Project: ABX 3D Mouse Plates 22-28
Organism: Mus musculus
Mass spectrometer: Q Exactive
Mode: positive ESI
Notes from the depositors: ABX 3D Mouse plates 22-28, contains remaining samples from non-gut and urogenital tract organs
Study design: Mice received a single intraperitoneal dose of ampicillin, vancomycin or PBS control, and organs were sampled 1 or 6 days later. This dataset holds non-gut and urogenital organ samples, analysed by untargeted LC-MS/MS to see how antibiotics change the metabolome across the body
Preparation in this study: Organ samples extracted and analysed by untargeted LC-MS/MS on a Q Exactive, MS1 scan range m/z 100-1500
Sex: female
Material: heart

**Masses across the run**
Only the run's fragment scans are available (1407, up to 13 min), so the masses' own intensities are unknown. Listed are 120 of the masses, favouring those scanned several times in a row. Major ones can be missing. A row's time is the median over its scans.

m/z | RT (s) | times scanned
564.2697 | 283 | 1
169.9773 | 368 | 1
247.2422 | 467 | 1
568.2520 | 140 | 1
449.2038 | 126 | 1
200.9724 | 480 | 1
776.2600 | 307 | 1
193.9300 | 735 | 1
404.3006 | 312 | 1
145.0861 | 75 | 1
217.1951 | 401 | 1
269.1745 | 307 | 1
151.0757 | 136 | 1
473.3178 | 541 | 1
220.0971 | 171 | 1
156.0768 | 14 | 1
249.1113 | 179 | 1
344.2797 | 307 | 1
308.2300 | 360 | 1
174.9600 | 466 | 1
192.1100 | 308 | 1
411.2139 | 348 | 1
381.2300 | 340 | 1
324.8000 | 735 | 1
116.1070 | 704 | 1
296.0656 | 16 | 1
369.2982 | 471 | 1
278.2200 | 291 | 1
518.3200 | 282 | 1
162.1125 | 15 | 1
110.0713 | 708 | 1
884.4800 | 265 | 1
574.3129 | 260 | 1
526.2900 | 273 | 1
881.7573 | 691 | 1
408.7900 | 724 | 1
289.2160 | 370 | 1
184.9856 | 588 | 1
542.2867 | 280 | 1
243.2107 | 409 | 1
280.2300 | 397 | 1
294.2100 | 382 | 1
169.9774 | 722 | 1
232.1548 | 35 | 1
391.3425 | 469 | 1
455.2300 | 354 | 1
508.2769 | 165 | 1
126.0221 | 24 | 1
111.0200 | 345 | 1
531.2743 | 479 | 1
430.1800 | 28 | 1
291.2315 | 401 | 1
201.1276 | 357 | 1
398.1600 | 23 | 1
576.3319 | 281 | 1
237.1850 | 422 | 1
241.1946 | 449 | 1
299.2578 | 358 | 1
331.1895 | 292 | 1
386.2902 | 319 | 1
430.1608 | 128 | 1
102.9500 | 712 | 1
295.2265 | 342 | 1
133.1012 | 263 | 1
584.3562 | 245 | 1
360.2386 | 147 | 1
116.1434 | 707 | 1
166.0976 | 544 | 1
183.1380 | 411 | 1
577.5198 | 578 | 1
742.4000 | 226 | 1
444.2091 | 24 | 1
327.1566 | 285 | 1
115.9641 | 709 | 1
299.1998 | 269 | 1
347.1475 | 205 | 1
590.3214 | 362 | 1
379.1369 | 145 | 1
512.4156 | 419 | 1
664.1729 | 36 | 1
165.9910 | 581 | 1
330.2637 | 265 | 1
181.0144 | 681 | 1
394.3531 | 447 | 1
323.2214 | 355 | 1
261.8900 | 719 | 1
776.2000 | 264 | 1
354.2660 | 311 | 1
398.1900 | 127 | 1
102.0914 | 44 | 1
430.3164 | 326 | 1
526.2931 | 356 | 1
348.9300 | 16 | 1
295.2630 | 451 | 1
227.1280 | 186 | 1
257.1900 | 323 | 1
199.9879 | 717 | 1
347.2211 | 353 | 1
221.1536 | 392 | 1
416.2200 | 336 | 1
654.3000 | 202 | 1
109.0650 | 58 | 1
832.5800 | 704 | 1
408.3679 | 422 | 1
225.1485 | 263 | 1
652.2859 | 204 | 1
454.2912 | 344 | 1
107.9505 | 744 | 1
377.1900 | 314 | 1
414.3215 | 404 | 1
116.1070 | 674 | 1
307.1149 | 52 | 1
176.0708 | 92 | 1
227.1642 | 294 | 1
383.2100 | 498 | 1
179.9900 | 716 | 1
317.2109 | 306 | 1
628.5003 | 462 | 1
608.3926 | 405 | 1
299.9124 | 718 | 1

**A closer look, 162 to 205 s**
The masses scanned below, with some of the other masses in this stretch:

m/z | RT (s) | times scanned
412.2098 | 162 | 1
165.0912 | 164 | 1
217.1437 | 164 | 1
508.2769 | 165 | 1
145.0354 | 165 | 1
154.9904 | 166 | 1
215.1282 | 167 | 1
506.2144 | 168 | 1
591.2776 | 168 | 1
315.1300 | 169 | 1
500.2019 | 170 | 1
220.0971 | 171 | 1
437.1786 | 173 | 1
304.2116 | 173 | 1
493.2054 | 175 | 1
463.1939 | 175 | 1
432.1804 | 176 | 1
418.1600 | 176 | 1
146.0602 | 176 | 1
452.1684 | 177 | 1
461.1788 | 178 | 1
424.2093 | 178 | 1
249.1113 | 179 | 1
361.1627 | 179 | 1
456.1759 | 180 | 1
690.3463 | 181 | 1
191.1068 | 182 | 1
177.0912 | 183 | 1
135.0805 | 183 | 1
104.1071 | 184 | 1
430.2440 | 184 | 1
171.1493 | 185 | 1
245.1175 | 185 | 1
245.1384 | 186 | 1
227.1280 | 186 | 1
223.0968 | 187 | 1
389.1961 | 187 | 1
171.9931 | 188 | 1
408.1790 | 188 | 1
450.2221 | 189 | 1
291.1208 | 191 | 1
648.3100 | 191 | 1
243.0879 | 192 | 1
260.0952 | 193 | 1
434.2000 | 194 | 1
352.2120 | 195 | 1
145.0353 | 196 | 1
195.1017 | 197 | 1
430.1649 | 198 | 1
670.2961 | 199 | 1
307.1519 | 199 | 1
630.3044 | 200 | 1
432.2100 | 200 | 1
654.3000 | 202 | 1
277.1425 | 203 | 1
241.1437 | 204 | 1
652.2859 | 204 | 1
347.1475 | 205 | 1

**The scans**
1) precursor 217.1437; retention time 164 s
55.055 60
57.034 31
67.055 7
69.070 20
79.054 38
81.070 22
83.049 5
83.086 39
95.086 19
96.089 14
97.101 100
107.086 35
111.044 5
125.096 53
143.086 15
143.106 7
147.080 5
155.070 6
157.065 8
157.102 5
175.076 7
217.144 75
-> Fragment formulas: 125.096 C8H13O+, 97.101 C7H13+, 83.086 C6H11+, 55.055 C4H7+. A weak lead: MG 8:0;O, C11H22O5, [M+H-H2O]+. (p = 0.77)

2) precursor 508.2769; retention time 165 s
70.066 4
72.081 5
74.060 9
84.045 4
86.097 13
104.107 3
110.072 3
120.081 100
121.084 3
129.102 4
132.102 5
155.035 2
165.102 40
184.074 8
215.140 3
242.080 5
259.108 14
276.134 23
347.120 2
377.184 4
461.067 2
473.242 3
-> Fragments: 276.134 C14H18N3O3+, 165.102 C9H13N2O+, 120.081 C8H10N+. Ion C24H38N5O7+, likely [M+H]+ of C24H37N5O7; structure open. (p = 0.83).
Ranked candidates for C24H37N5O7 [M+H]+: CC(C)CC(NC(=O)C(NC(=O)C(CCC(N)=O)NC(=O)C(N)Cc1ccccc1)C(C)O)C(=O)O (in silico), p=0.07; CCC(C)C(NC(=O)C(NC(=O)C(CCC(N)=O)NC(=O)C(N)Cc1ccccc1)C(C)O)C(=O)O (in silico), p=0.03; something else, p=0.90

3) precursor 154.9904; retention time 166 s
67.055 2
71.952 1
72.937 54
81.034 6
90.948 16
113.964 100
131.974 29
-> Likely inorganic or metal-containing ion. (p = 0.80)

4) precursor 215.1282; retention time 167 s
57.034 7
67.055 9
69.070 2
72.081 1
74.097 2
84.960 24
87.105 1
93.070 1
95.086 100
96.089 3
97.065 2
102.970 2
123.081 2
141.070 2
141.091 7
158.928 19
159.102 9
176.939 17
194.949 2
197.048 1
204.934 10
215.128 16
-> Ion C11H19O4+, likely [M+H]+ of C11H18O4; structure open. This scan alone may not settle the call. (p = 0.84)

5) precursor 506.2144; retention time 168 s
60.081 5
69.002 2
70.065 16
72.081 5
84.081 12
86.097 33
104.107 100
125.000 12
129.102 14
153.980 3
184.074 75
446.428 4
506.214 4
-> Low-mass fragments fit 129.102 C6H13N2O+, 104.107 C5H14NO+, 86.097 C5H12N+, 84.081 C5H10N+, 70.065 C4H8N+. No formula scored well. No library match.

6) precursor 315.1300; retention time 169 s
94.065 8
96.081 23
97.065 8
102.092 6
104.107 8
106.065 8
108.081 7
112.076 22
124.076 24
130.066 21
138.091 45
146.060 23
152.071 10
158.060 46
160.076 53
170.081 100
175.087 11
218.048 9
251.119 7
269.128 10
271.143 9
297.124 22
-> Candidate ion formulas, none certain: C12H19N4O6+, score 0.68. If right, neutral C12H18N4O6, [M+H]+. Under C12H19N4O6+: fragments: 170.081 C8H12NO3+, 160.076 C10H10NO+, 158.060 C10H8NO+, 138.091 C8H12NO+, 124.076 C7H10NO+, 96.081 C6H10N+. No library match.

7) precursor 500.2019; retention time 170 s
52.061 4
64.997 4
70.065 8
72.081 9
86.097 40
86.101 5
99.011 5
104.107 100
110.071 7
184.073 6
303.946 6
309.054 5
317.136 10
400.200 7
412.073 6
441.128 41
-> Losses from the precursor: C3H9N to 441.128. Low-mass fragments fit 110.071 C5H8N3+, 104.107 C5H14NO+, 86.097 C5H12N+, 72.081 C4H10N+, 70.065 C4H8N+. Candidate ion formulas, none certain: C25H30N3O8+, score 0.09. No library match.

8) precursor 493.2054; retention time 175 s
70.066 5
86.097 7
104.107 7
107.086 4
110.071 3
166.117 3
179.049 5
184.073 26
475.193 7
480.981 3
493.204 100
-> Low-mass fragments fit 110.071 C5H8N3+, 107.086 C8H11+, 104.107 C5H14NO+, 86.097 C5H12N+, 70.066 C4H8N+. No formula scored well. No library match.

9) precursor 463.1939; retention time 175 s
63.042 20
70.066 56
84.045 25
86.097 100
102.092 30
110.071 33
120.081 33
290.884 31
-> Low-mass fragments fit 120.081 C8H10N+, 110.071 C5H8N3+, 102.092 C5H12NO+, 86.097 C5H12N+, 70.066 C4H8N+. Candidate ion formulas, none certain: C20H27N6O7+, score 0.19. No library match.

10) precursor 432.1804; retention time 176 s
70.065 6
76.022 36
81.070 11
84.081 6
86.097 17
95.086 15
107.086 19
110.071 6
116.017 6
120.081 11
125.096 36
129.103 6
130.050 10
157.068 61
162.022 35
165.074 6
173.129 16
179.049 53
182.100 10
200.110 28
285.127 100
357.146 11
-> Peaks explained: 285.127 C13H21N2O3S+, 157.068 C8H13OS+, 125.096 C8H13O+. Ion C18H30N3O7S+, likely [M+H]+ of C18H29N3O7S; structure open. (p = 0.87) Likely class: Carboxylic acids and derivatives.

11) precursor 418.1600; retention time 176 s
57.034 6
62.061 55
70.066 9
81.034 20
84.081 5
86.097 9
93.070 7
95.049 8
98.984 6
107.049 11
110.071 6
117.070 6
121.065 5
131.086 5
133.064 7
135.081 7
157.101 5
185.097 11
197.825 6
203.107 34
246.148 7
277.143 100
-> Low-mass fragments fit 107.049 C7H7O+, 86.097 C5H12N+, 81.034 C5H5O+, 70.066 C4H8N+, 62.061 C2H8NO+. No formula scored well. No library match.

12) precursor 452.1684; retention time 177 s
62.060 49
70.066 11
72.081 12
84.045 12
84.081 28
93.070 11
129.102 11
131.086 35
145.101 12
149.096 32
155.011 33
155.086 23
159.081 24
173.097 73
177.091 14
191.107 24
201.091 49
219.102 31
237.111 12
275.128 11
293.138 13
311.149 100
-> Losses from the precursor: C2H8NO4P to 311.149. Low-mass fragments fit 155.086 C12H11+, 149.096 C10H13O+, 131.086 C10H11+, 84.081 C5H10N+, 62.060 C2H8NO+. Candidate ion formulas, none certain: C18H31NO10P+, score 0.40; C23H27NNaO7+, score 0.11. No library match.

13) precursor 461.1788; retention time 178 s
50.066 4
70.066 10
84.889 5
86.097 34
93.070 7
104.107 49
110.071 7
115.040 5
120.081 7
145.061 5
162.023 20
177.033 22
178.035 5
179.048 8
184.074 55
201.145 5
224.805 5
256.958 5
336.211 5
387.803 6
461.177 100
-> Low-mass fragments fit 110.071 C5H8N3+, 104.107 C5H14NO+, 93.070 C7H9+, 86.097 C5H12N+, 70.066 C4H8N+. No formula scored well. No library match.

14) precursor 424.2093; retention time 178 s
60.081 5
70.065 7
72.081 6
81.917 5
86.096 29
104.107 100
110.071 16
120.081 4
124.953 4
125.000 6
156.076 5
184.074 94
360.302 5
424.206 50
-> Low-mass fragments fit 110.071 C5H8N3+, 104.107 C5H14NO+, 86.096 C5H12N+, 72.081 C4H10N+, 70.065 C4H8N+. Candidate ion formulas, none certain: C23H31NNaO5+, score 0.18. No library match.

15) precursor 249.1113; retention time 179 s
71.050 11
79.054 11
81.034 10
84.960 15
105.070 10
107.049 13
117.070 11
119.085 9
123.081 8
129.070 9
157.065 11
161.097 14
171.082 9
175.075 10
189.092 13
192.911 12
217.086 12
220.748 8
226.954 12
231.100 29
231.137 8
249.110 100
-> Losses from the precursor: H2O to 231.100, CH4O to 217.086, C5H8O4 to 117.070. Low-mass fragments fit 117.070 C9H9+, 107.049 C7H7O+, 105.070 C8H9+, 79.054 C6H7+, 71.050 C4H7O+. No formula scored well. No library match.

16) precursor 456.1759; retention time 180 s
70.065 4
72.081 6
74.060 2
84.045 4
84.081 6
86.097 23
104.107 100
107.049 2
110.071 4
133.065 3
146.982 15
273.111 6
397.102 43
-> Losses from the precursor: C3H9N to 397.102. Candidate ion formulas, none certain: C23H26N3O7+, score 0.66. If right, neutral C23H25N3O7, [M+H]+. Under C23H26N3O7+: fragment formulas: 397.102 C20H17N2O7+, 104.107 C5H14NO+, 86.097 C5H12N+. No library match.

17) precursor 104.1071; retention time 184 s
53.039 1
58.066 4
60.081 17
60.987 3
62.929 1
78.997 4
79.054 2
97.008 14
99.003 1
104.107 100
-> Losses from the precursor: C2H6O to 58.066. Peaks explained: 60.081 C3H10N+, 58.066 C3H8N+, 53.039 C4H5+. Choline, C[N+](C)(C)CCO; C5H14NO, [M]+. No standard was run.

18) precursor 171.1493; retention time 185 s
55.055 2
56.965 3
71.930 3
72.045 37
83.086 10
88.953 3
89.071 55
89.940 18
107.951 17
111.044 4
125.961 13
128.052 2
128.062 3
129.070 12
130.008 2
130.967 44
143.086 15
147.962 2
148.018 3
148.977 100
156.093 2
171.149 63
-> Assigned ions: 89.071 C3H9N2O+, 83.086 C6H11+, 72.045 C3H6NO+. Tentative composition C9H19N2O+. Some main peaks are unassigned, so the spectrum may be mixed.

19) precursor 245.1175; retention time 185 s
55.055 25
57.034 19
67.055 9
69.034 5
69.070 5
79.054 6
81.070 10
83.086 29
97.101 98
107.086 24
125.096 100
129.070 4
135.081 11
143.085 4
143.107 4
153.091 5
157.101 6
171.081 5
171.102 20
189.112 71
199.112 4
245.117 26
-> The ion is C15H17O3+. (p = 1.00).
Ranked candidates for C15H20O5 [M+H-2H2O]+: 9-(4-hydroxyphenoxy)-9-oxononanoic acid, O=C(O)CCCCCCCC(=O)Oc1ccc(O)cc1, p=0.25; something else, p=0.75

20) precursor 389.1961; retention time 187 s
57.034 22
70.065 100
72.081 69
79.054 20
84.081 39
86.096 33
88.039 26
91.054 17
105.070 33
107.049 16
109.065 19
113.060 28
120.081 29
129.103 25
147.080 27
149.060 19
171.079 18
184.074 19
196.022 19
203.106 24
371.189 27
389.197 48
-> Low-mass fragments fit 105.070 C8H9+, 86.096 C5H12N+, 84.081 C5H10N+, 72.081 C4H10N+, 70.065 C4H8N+. Candidate ion formulas, none certain: C15H29N6O4S+, score 0.10. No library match.

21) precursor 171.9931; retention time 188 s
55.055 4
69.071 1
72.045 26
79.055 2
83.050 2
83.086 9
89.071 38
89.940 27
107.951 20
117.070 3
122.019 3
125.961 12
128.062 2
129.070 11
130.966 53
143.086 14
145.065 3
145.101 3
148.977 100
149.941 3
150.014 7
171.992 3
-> Likely inorganic or metal-containing ion. (p = 0.80)

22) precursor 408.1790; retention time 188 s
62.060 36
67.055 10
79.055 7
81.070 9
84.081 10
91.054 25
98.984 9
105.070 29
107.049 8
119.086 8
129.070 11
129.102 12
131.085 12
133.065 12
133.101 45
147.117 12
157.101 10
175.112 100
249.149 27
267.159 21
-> Losses from the precursor: C2H8NO4P to 267.159. Low-mass fragments fit 147.117 C11H15+, 133.101 C10H13+, 105.070 C8H9+, 91.054 C7H7+, 62.060 C2H8NO+. Candidate ion formulas, none certain: C24H26NO5+, score 0.09. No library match.

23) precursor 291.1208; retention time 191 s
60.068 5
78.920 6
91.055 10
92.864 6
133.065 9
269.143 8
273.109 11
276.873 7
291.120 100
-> Losses from the precursor: H2O to 273.109. Peaks explained: 273.109 C14H18NaO4+, 133.065 C9H9O+, 91.055 C7H7+. Tentative composition C14H20NaO5+.

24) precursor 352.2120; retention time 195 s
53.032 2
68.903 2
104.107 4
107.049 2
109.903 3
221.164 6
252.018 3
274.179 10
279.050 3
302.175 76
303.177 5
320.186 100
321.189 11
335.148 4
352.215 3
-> Losses from the precursor: CH4O to 320.186. Fragment formulas: 320.186 C18H26NO4+, 302.175 C18H24NO3+. Ion C19H30NO5+, likely [M+H]+ of C19H29NO5; structure open. (p = 0.83)

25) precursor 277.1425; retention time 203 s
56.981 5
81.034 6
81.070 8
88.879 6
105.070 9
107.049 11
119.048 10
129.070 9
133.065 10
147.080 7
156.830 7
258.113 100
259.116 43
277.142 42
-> Low-mass fragments fit 129.070 C10H9+, 105.070 C8H9+, 81.070 C6H9+, 81.034 C5H5O+. No formula scored well. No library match.

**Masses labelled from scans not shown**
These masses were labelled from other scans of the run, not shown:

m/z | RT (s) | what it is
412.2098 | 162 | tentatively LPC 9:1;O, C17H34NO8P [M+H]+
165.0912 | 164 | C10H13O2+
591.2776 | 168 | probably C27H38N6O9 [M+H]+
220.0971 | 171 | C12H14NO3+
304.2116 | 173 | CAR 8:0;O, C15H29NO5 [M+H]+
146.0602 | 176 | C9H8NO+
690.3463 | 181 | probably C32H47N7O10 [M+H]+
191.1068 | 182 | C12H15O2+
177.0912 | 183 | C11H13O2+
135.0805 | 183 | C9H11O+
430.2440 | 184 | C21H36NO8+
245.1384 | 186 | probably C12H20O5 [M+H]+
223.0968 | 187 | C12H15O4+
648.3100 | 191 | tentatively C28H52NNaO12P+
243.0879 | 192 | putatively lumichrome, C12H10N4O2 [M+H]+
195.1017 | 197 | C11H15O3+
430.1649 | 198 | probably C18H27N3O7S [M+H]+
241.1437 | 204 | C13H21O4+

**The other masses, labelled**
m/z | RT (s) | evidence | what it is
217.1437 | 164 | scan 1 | tentatively MG 8:0;O, C11H22O5 [M+H-H2O]+
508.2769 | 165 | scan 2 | probably C24H37N5O7 [M+H]+
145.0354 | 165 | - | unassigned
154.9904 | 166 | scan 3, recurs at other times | probably an inorganic or metal-containing ion (perhaps background, or a peak's tail)
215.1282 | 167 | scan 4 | probably C11H18O4 [M+H]+
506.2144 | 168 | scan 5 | unassigned
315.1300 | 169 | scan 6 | unassigned
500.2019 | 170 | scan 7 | unassigned
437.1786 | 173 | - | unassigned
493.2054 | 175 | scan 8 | unassigned
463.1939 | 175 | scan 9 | unassigned
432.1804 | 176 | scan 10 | probably C18H29N3O7S [M+H]+
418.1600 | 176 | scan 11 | unassigned
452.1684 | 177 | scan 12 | unassigned
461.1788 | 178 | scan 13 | unassigned
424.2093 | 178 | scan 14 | unassigned
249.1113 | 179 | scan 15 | unassigned
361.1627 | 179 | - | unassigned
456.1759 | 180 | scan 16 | unassigned
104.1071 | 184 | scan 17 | likely Choline, C5H14NO [M]+
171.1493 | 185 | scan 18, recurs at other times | tentatively C9H19N2O+ (the spectrum may be mixed) (perhaps background, or a peak's tail)
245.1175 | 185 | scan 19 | C15H17O3+
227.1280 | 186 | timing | probably [M+H-H2O]+ of the molecule that gives 245.1384 (C12H20O5)
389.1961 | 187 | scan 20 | unassigned
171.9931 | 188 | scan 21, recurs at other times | probably an inorganic or metal-containing ion (perhaps background, or a peak's tail)
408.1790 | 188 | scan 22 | unassigned
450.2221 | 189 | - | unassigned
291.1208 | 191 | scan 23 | tentatively C14H20NaO5+
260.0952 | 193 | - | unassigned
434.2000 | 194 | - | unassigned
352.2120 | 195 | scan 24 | probably C19H29NO5 [M+H]+
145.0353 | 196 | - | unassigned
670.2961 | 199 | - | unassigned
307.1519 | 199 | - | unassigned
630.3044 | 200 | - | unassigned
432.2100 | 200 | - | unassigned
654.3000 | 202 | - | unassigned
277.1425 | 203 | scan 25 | unassigned
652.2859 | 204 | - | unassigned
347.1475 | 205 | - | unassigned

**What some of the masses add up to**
- At 186 s, 2 masses probably come from one molecule, C12H20O5: 245.1384 [M+H]+ and 227.1280 [M+H-H2O]+.